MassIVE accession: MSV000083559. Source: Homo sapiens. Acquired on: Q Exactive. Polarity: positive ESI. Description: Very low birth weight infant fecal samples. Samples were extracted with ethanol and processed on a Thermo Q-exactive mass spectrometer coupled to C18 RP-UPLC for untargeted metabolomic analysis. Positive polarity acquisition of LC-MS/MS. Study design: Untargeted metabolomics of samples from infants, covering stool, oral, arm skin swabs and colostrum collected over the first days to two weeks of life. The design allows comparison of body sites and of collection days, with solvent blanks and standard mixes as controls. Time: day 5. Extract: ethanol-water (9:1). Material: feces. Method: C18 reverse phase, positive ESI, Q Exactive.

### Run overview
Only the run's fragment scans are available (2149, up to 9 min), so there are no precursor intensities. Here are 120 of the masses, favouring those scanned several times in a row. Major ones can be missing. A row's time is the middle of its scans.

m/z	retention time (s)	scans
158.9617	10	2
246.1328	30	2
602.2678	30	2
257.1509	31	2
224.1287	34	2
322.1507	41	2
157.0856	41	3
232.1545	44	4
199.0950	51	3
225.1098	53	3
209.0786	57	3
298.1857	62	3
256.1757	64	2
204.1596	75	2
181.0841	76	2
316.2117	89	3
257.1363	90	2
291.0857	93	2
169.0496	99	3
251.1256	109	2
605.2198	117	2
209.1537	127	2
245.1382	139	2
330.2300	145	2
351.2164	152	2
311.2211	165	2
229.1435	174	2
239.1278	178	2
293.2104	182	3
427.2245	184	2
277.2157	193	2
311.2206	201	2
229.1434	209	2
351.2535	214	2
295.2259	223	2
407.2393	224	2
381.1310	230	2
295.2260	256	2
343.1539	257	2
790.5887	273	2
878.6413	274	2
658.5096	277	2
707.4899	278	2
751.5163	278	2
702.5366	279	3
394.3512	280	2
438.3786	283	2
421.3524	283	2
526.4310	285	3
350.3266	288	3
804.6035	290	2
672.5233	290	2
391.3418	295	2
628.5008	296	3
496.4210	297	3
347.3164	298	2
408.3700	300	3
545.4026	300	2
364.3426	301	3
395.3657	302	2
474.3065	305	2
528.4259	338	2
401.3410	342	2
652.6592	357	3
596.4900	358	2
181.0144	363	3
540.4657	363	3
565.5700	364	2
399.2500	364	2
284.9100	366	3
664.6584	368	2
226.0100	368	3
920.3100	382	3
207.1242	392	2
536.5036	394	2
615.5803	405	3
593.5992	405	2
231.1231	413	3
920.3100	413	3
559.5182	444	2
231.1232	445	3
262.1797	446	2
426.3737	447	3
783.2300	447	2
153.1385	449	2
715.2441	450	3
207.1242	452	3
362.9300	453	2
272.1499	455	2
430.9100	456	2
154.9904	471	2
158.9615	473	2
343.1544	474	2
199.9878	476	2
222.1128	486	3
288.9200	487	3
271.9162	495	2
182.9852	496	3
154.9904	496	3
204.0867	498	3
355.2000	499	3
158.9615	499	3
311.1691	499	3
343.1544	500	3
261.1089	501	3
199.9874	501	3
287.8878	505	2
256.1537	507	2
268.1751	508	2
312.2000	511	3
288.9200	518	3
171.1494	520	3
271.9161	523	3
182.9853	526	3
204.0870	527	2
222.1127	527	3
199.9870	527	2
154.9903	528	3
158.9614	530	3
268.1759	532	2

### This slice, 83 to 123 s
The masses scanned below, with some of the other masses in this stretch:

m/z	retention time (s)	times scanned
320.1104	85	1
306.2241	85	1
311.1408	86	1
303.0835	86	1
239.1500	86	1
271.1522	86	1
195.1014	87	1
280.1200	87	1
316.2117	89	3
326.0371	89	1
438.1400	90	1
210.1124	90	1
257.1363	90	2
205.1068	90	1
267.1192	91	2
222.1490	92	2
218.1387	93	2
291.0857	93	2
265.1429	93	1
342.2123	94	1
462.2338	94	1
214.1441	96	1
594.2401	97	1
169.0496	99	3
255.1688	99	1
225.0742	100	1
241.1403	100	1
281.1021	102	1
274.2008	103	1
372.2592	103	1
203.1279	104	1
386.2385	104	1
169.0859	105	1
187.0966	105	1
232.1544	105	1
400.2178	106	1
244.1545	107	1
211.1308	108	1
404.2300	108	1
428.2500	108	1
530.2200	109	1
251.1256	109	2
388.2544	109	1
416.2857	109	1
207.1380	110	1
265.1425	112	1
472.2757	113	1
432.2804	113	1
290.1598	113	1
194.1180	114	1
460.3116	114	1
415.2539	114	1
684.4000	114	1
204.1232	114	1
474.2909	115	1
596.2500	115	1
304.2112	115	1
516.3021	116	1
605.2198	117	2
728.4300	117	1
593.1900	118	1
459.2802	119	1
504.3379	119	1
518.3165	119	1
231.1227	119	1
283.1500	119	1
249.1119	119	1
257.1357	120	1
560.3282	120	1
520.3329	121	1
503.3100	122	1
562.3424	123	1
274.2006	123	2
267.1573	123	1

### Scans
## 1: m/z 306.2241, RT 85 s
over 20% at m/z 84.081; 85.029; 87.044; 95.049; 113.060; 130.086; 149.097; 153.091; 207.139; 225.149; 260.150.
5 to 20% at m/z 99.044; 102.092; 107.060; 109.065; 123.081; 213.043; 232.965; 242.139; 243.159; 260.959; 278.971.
By mass alone: 87.044 C4H7O2+, 85.029 C4H5O2+, 84.081 C5H10N+.

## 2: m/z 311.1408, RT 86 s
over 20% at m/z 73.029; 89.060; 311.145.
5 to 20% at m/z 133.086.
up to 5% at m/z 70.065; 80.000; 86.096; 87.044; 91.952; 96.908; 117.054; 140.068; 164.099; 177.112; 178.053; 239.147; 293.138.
By mass alone: 89.060 C4H9O2+, 87.044 C4H7O2+, 86.096 C5H12N+, 73.029 C3H5O2+, 70.065 C4H8N+.

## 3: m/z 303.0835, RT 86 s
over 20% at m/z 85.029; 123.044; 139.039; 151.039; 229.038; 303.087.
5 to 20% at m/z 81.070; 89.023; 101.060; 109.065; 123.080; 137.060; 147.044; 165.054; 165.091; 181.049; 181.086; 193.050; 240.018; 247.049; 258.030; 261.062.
Best ion formula, uncertain: C16H15O6+.

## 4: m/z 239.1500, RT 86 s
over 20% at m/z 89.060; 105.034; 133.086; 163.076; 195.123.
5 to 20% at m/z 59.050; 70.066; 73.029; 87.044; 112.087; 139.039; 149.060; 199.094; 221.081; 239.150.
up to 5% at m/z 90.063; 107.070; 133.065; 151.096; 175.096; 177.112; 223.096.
[M+H]+ of C10H22O6; probably pentaethylene glycol, OCCOCCOCCOCCOCCO or a near isomer. Class: Organooxygen compounds.
Possible structures for C10H22O6 [M+H]+ (probability):
- pentaethylene glycol, OCCOCCOCCOCCOCCO, p=44%
- something else, p=56%

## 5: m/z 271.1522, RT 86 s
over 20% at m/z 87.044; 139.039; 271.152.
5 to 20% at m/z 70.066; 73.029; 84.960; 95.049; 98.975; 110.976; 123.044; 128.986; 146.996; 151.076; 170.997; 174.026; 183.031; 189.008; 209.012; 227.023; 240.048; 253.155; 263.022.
By mass alone: 87.044 C4H7O2+, 73.029 C3H5O2+, 70.066 C4H8N+.

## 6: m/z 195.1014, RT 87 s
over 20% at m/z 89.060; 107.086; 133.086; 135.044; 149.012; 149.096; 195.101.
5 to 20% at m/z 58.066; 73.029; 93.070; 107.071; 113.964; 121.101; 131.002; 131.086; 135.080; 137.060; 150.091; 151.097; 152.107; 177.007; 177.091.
Losses from the precursor: H2O to 177.091, CH2O2 to 149.096, C2H4O2 to 135.080, CH2O2 + H2O to 131.086. Ion C11H15O3+, likely [M+H]+ of C11H14O3; structure open.

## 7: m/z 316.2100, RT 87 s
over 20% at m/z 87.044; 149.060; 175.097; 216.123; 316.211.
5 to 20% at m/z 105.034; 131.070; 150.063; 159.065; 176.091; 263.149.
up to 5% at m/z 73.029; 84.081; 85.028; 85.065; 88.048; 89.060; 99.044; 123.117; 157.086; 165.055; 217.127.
Ion C16H30NO5+, likely [M+H]+ of C16H29NO5; structure open. A better scan would help confirm this.
Possible structures for C16H29NO5 [M+H]+ (probability):
- COC(=O)CCC(=O)OCCN1C(C)(C)CC(O)CC1(C)C, p=35%
- C=C(CC(=O)OC)OOCCN1C(C)(C)CC(O)CC1(C)C, p=4%
- something else, p=61%

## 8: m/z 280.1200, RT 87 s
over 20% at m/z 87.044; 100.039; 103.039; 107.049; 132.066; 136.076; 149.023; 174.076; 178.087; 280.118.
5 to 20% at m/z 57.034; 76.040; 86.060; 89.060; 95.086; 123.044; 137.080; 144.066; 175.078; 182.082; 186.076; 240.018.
Ion C14H18NO5+, likely [M+H]+ of C14H17NO5; structure open.

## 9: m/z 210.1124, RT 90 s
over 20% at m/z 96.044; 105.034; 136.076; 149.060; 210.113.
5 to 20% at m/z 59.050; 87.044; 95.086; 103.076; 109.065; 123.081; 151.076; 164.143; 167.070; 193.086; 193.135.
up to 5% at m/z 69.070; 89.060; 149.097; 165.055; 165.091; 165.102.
[M+H]+ of C11H15NO3, probably Tyrosine ethyl ester, CCOC(=O)C(N)Cc1ccc(O)cc1. A better scan would help confirm this.
Possible structures for C11H15NO3 [M+H]+ (probability):
- Tyrosine ethyl ester, CCOC(=O)C(N)Cc1ccc(O)cc1, p=74%
- something else, p=26%

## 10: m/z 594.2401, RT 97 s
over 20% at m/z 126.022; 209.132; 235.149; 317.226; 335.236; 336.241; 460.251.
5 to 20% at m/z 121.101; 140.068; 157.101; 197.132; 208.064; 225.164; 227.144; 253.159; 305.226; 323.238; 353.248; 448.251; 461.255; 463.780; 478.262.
Ion formula C26H44NO10S2+; adduct and structure open. Class: Steroids and steroid derivatives.
Possible structures (probability):
- CC(CCC(=O)NCCS(=O)(=O)O)C1CCC2C3C(O)C=C4CC(OS(=O)(=O)O)CCC4(C)C3CC(O)C12C as [M+H]+, p=7%
- CC(CCC(=O)NCCS(=O)(=O)O)C1CCC2C3C(OS(=O)(=O)O)CC4CC(O)CCC4(CO)C3CC(O)C12C as [M+H-H2O]+ (in silico), p=3%
- something else, p=90%

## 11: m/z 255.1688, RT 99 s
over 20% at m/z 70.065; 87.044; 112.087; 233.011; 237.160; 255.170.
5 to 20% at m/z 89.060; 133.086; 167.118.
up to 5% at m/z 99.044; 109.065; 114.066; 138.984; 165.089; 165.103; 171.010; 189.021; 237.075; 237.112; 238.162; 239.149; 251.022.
Losses from the precursor: H2O to 237.160. Best ion formula, uncertain: C13H23N2O3+. A better scan would help confirm this.

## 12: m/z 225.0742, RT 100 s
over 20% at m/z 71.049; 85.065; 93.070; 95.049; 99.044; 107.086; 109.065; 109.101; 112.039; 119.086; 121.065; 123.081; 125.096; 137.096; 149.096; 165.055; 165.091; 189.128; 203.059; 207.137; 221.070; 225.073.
Ion C9H14NaO5+, likely [M+Na]+ of C9H14O5; structure open.

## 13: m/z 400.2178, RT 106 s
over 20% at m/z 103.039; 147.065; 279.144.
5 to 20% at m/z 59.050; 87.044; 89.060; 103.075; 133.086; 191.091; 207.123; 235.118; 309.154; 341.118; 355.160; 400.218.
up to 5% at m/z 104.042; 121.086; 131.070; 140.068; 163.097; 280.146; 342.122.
Ion C16H34NO10+, likely [M+NH4]+ of C16H30O10; structure open. Class: Carboxylic acids and derivatives.
Possible structures for C16H30O10 [M+NH4]+ (probability):
- COC(=O)CCOCCOCCOCCOCCOCCOCC(=O)O, p=14%
- CCOC(=O)COCCOCCOCCOCCOCCOCC(=O)O (in silico), p=11%
- something else, p=75%

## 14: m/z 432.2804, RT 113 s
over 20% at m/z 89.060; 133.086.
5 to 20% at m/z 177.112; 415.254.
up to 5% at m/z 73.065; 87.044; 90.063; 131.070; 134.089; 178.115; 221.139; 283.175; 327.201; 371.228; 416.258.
Losses from the precursor: NH3 to 415.254. [M+NH4]+ of C18H38O10, probably Nonaethylene glycol, OCCOCCOCCOCCOCCOCCOCCOCCOCCO. Class: Organooxygen compounds.
Possible structures for C18H38O10 [M+NH4]+ (probability):
- Nonaethylene glycol, OCCOCCOCCOCCOCCOCCOCCOCCOCCO, p=88%
- something else, p=12%

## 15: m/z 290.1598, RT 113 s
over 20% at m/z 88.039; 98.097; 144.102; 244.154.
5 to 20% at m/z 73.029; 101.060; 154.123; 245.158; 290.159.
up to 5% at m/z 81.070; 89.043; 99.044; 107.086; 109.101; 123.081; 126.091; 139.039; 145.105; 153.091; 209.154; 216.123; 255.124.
Ion C13H24NO6+, likely [M+H]+ of C13H23NO6; structure open. Class: Carboxylic acids and derivatives.

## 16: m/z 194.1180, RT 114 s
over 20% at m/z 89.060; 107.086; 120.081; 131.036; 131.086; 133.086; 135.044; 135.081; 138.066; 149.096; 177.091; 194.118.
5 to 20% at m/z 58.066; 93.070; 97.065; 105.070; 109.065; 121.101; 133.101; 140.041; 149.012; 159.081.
Ion C11H16NO2+, likely [M+H]+ of C11H15NO2; structure open.
Possible structures for C11H15NO2 [M+H]+ (probability):
- Ethyl L-phenylalanate, CCOC(=O)C(N)Cc1ccccc1, p=16%
- 3-amino-2-methyl-4-phenylbutanoic acid, CC(C(=O)O)C(N)Cc1ccccc1, p=6%
- something else, p=78%

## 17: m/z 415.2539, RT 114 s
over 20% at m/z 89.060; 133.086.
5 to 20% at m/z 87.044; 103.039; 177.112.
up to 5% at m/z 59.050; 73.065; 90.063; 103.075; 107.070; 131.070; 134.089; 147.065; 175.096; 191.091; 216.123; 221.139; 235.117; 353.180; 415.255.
Elutes with scan 14, and together they fit one molecule, C18H38O10, as [M+NH4]+ there and [M+H]+ here. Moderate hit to Nonaethylene glycol, OCCOCCOCCOCCOCCOCCOCCOCCOCCO; C18H38O10 as [M+H]+. The formula is firmer than the structure.

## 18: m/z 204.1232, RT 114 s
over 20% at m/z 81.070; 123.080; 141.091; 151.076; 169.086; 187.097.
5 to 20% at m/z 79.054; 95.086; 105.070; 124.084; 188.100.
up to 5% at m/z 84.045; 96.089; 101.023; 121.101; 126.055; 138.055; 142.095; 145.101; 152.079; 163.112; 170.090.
Ion formula C9H18NO4+; adduct and structure open.

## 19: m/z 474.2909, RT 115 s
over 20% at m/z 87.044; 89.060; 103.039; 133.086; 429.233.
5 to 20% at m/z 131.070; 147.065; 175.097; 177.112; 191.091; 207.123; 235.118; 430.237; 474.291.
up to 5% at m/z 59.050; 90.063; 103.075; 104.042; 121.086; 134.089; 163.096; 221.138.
Ion C20H44NO11+, likely [M+NH4]+ of C20H40O11; structure open.
Possible structures for C20H40O11 [M+NH4]+ (probability):
- CCOC(=O)COCCOCCOCCOCCOCCOCCOCCOCCO (in silico), p=19%
- something else, p=81%

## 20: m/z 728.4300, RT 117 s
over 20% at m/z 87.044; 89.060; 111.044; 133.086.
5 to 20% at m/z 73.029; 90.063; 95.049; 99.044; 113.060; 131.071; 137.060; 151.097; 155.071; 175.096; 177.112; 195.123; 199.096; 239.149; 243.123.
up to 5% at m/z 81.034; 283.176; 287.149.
By mass alone: 89.060 C4H9O2+, 87.044 C4H7O2+, 73.029 C3H5O2+.

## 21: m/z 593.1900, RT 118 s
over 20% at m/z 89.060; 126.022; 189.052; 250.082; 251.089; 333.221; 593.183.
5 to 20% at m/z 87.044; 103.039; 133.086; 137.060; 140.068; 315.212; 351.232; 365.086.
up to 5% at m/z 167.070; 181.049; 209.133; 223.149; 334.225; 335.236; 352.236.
By mass alone: 103.039 C4H7O3+, 89.060 C4H9O2+, 87.044 C4H7O2+.

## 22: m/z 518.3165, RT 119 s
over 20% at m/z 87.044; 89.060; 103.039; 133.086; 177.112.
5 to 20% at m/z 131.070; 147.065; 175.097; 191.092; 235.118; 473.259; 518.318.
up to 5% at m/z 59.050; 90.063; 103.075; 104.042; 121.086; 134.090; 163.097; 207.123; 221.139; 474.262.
Ion C22H48NO12+, likely [M+NH4]+ of C22H44O12; structure open. Class: Carboxylic acids and derivatives.
Possible structures for C22H44O12 [M+NH4]+ (probability):
- CCOC(=O)COCCOCCOCCOCCOCCOCCOCCOCCOCCO (in silico), p=20%
- COC(=O)CCOCCOCCOCCOCCOCCOCCOCCOCCOCCO, p=3%
- something else, p=77%

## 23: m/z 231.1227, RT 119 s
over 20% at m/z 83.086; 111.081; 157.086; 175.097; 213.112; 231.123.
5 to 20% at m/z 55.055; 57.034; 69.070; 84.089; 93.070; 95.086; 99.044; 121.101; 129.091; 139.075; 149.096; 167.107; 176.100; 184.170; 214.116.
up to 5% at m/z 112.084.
Ion C11H19O5+, likely [M+H]+ of C11H18O5; structure open.
Possible structures for C11H18O5 [M+H]+ (probability):
- 8-(oxiran-2-ylmethoxy)-8-oxooctanoic acid, O=C(O)CCCCCCC(=O)OCC1CO1, p=28%
- something else, p=72%

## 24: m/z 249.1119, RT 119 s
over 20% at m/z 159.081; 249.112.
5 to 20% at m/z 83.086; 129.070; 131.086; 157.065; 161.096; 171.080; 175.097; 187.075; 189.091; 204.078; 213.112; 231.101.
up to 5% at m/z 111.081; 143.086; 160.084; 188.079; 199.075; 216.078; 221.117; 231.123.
Ion formula C14H17O4+; adduct and structure open.

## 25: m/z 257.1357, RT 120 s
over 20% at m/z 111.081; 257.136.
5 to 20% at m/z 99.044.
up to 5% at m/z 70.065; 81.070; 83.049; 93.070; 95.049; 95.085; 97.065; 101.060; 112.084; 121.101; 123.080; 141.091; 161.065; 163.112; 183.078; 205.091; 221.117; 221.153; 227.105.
Ion C11H22NaO5+, likely [M+Na]+ of C11H22O5; structure open. This ion alone may not settle the call.

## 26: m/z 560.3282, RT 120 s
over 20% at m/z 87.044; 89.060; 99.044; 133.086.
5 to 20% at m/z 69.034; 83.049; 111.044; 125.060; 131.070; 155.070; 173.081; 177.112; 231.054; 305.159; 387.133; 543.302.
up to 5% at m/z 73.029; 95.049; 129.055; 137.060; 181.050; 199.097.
Ion C24H50NO13+, likely [M+NH4]+ of C24H46O13; structure open.

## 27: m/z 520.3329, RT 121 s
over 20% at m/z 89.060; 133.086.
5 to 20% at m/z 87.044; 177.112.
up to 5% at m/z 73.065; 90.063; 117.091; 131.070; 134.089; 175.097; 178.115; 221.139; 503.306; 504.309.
undecaethylene glycol, C22H46O12, [M+NH4]+, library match (level 2). SMILES O(CCOCCOCCOCCO)CCOCCOCCOCCOCCOCCOCCO

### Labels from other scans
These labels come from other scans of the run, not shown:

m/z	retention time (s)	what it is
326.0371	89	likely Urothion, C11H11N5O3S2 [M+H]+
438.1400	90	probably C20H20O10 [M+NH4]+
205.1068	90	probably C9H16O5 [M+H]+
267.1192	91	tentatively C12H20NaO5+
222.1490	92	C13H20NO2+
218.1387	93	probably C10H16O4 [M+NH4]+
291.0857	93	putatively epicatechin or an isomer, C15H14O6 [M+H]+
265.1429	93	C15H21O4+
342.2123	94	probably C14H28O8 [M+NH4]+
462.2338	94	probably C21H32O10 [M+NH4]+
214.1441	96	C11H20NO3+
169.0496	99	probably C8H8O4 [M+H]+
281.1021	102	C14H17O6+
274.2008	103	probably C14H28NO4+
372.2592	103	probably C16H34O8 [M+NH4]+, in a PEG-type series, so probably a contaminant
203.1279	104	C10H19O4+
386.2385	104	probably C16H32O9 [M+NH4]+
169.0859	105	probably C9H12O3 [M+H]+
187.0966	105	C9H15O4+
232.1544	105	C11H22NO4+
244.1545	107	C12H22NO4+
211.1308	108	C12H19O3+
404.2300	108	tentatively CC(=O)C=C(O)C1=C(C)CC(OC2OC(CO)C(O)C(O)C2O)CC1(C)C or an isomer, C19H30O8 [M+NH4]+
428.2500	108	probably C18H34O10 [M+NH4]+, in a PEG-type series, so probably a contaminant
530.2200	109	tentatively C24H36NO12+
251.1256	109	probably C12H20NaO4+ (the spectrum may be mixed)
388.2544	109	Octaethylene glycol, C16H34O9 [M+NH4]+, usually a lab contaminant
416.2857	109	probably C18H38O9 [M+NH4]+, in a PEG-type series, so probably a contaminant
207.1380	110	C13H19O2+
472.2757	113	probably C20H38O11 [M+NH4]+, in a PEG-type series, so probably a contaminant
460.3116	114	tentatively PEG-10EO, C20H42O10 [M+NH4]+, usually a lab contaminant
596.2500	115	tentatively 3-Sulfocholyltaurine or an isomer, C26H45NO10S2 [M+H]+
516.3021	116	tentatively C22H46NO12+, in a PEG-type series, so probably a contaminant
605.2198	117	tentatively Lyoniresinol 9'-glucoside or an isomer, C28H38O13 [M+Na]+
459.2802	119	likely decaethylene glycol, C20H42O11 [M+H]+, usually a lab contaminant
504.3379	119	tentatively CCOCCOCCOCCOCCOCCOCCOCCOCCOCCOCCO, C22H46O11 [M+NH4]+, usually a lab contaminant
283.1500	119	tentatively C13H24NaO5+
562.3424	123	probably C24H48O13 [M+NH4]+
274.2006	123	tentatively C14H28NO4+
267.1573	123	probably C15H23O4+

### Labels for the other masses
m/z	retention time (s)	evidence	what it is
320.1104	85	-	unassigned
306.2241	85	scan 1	unassigned
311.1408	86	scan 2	unassigned
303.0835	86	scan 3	tentatively C16H15O6+
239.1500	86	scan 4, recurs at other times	likely pentaethylene glycol or an isomer, C10H22O6 [M+H]+, usually a lab contaminant (perhaps background, or a peak's tail)
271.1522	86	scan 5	unassigned
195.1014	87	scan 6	probably C11H14O3 [M+H]+
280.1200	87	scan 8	probably C14H17NO5 [M+H]+
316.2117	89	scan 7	probably C16H29NO5 [M+H]+
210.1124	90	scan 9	likely Tyrosine ethyl ester, C11H15NO3 [M+H]+
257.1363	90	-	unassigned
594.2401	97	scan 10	C26H44NO10S2+
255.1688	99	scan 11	tentatively C13H23N2O3+
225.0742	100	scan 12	probably C9H14O5 [M+Na]+
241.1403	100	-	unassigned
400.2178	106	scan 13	probably C16H30O10 [M+NH4]+
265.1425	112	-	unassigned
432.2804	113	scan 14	likely Nonaethylene glycol, C18H38O10 [M+NH4]+, usually a lab contaminant
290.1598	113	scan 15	probably C13H23NO6 [M+H]+
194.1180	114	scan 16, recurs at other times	probably C11H15NO2 [M+H]+ (perhaps background, or a peak's tail)
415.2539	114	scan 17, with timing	probably [M+H]+ of the molecule that gives 432.2804 (likely Nonaethylene glycol), usually a lab contaminant
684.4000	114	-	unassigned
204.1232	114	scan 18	C9H18NO4+
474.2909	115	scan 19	probably C20H40O11 [M+NH4]+
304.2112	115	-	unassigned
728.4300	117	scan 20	unassigned
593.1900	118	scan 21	unassigned
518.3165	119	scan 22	probably C22H44O12 [M+NH4]+
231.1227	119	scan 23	probably C11H18O5 [M+H]+
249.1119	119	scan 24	C14H17O4+
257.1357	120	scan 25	probably C11H22O5 [M+Na]+
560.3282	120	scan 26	probably C24H46O13 [M+NH4]+, in a PEG-type series, so probably a contaminant
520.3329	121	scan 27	putatively undecaethylene glycol, C22H46O12 [M+NH4]+, usually a lab contaminant
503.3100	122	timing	probably [M+H]+ of the molecule that gives 520.3329 (putatively undecaethylene glycol), usually a lab contaminant

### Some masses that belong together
- At 113 s, 2 masses probably come from one molecule, likely Nonaethylene glycol (C18H38O10), usually a lab contaminant: 432.2804 [M+NH4]+ and 415.2539 [M+H]+.
- At 121 s, 2 masses probably come from one molecule, putatively undecaethylene glycol (C22H46O12), usually a lab contaminant: 520.3329 [M+NH4]+ and 503.3100 [M+H]+.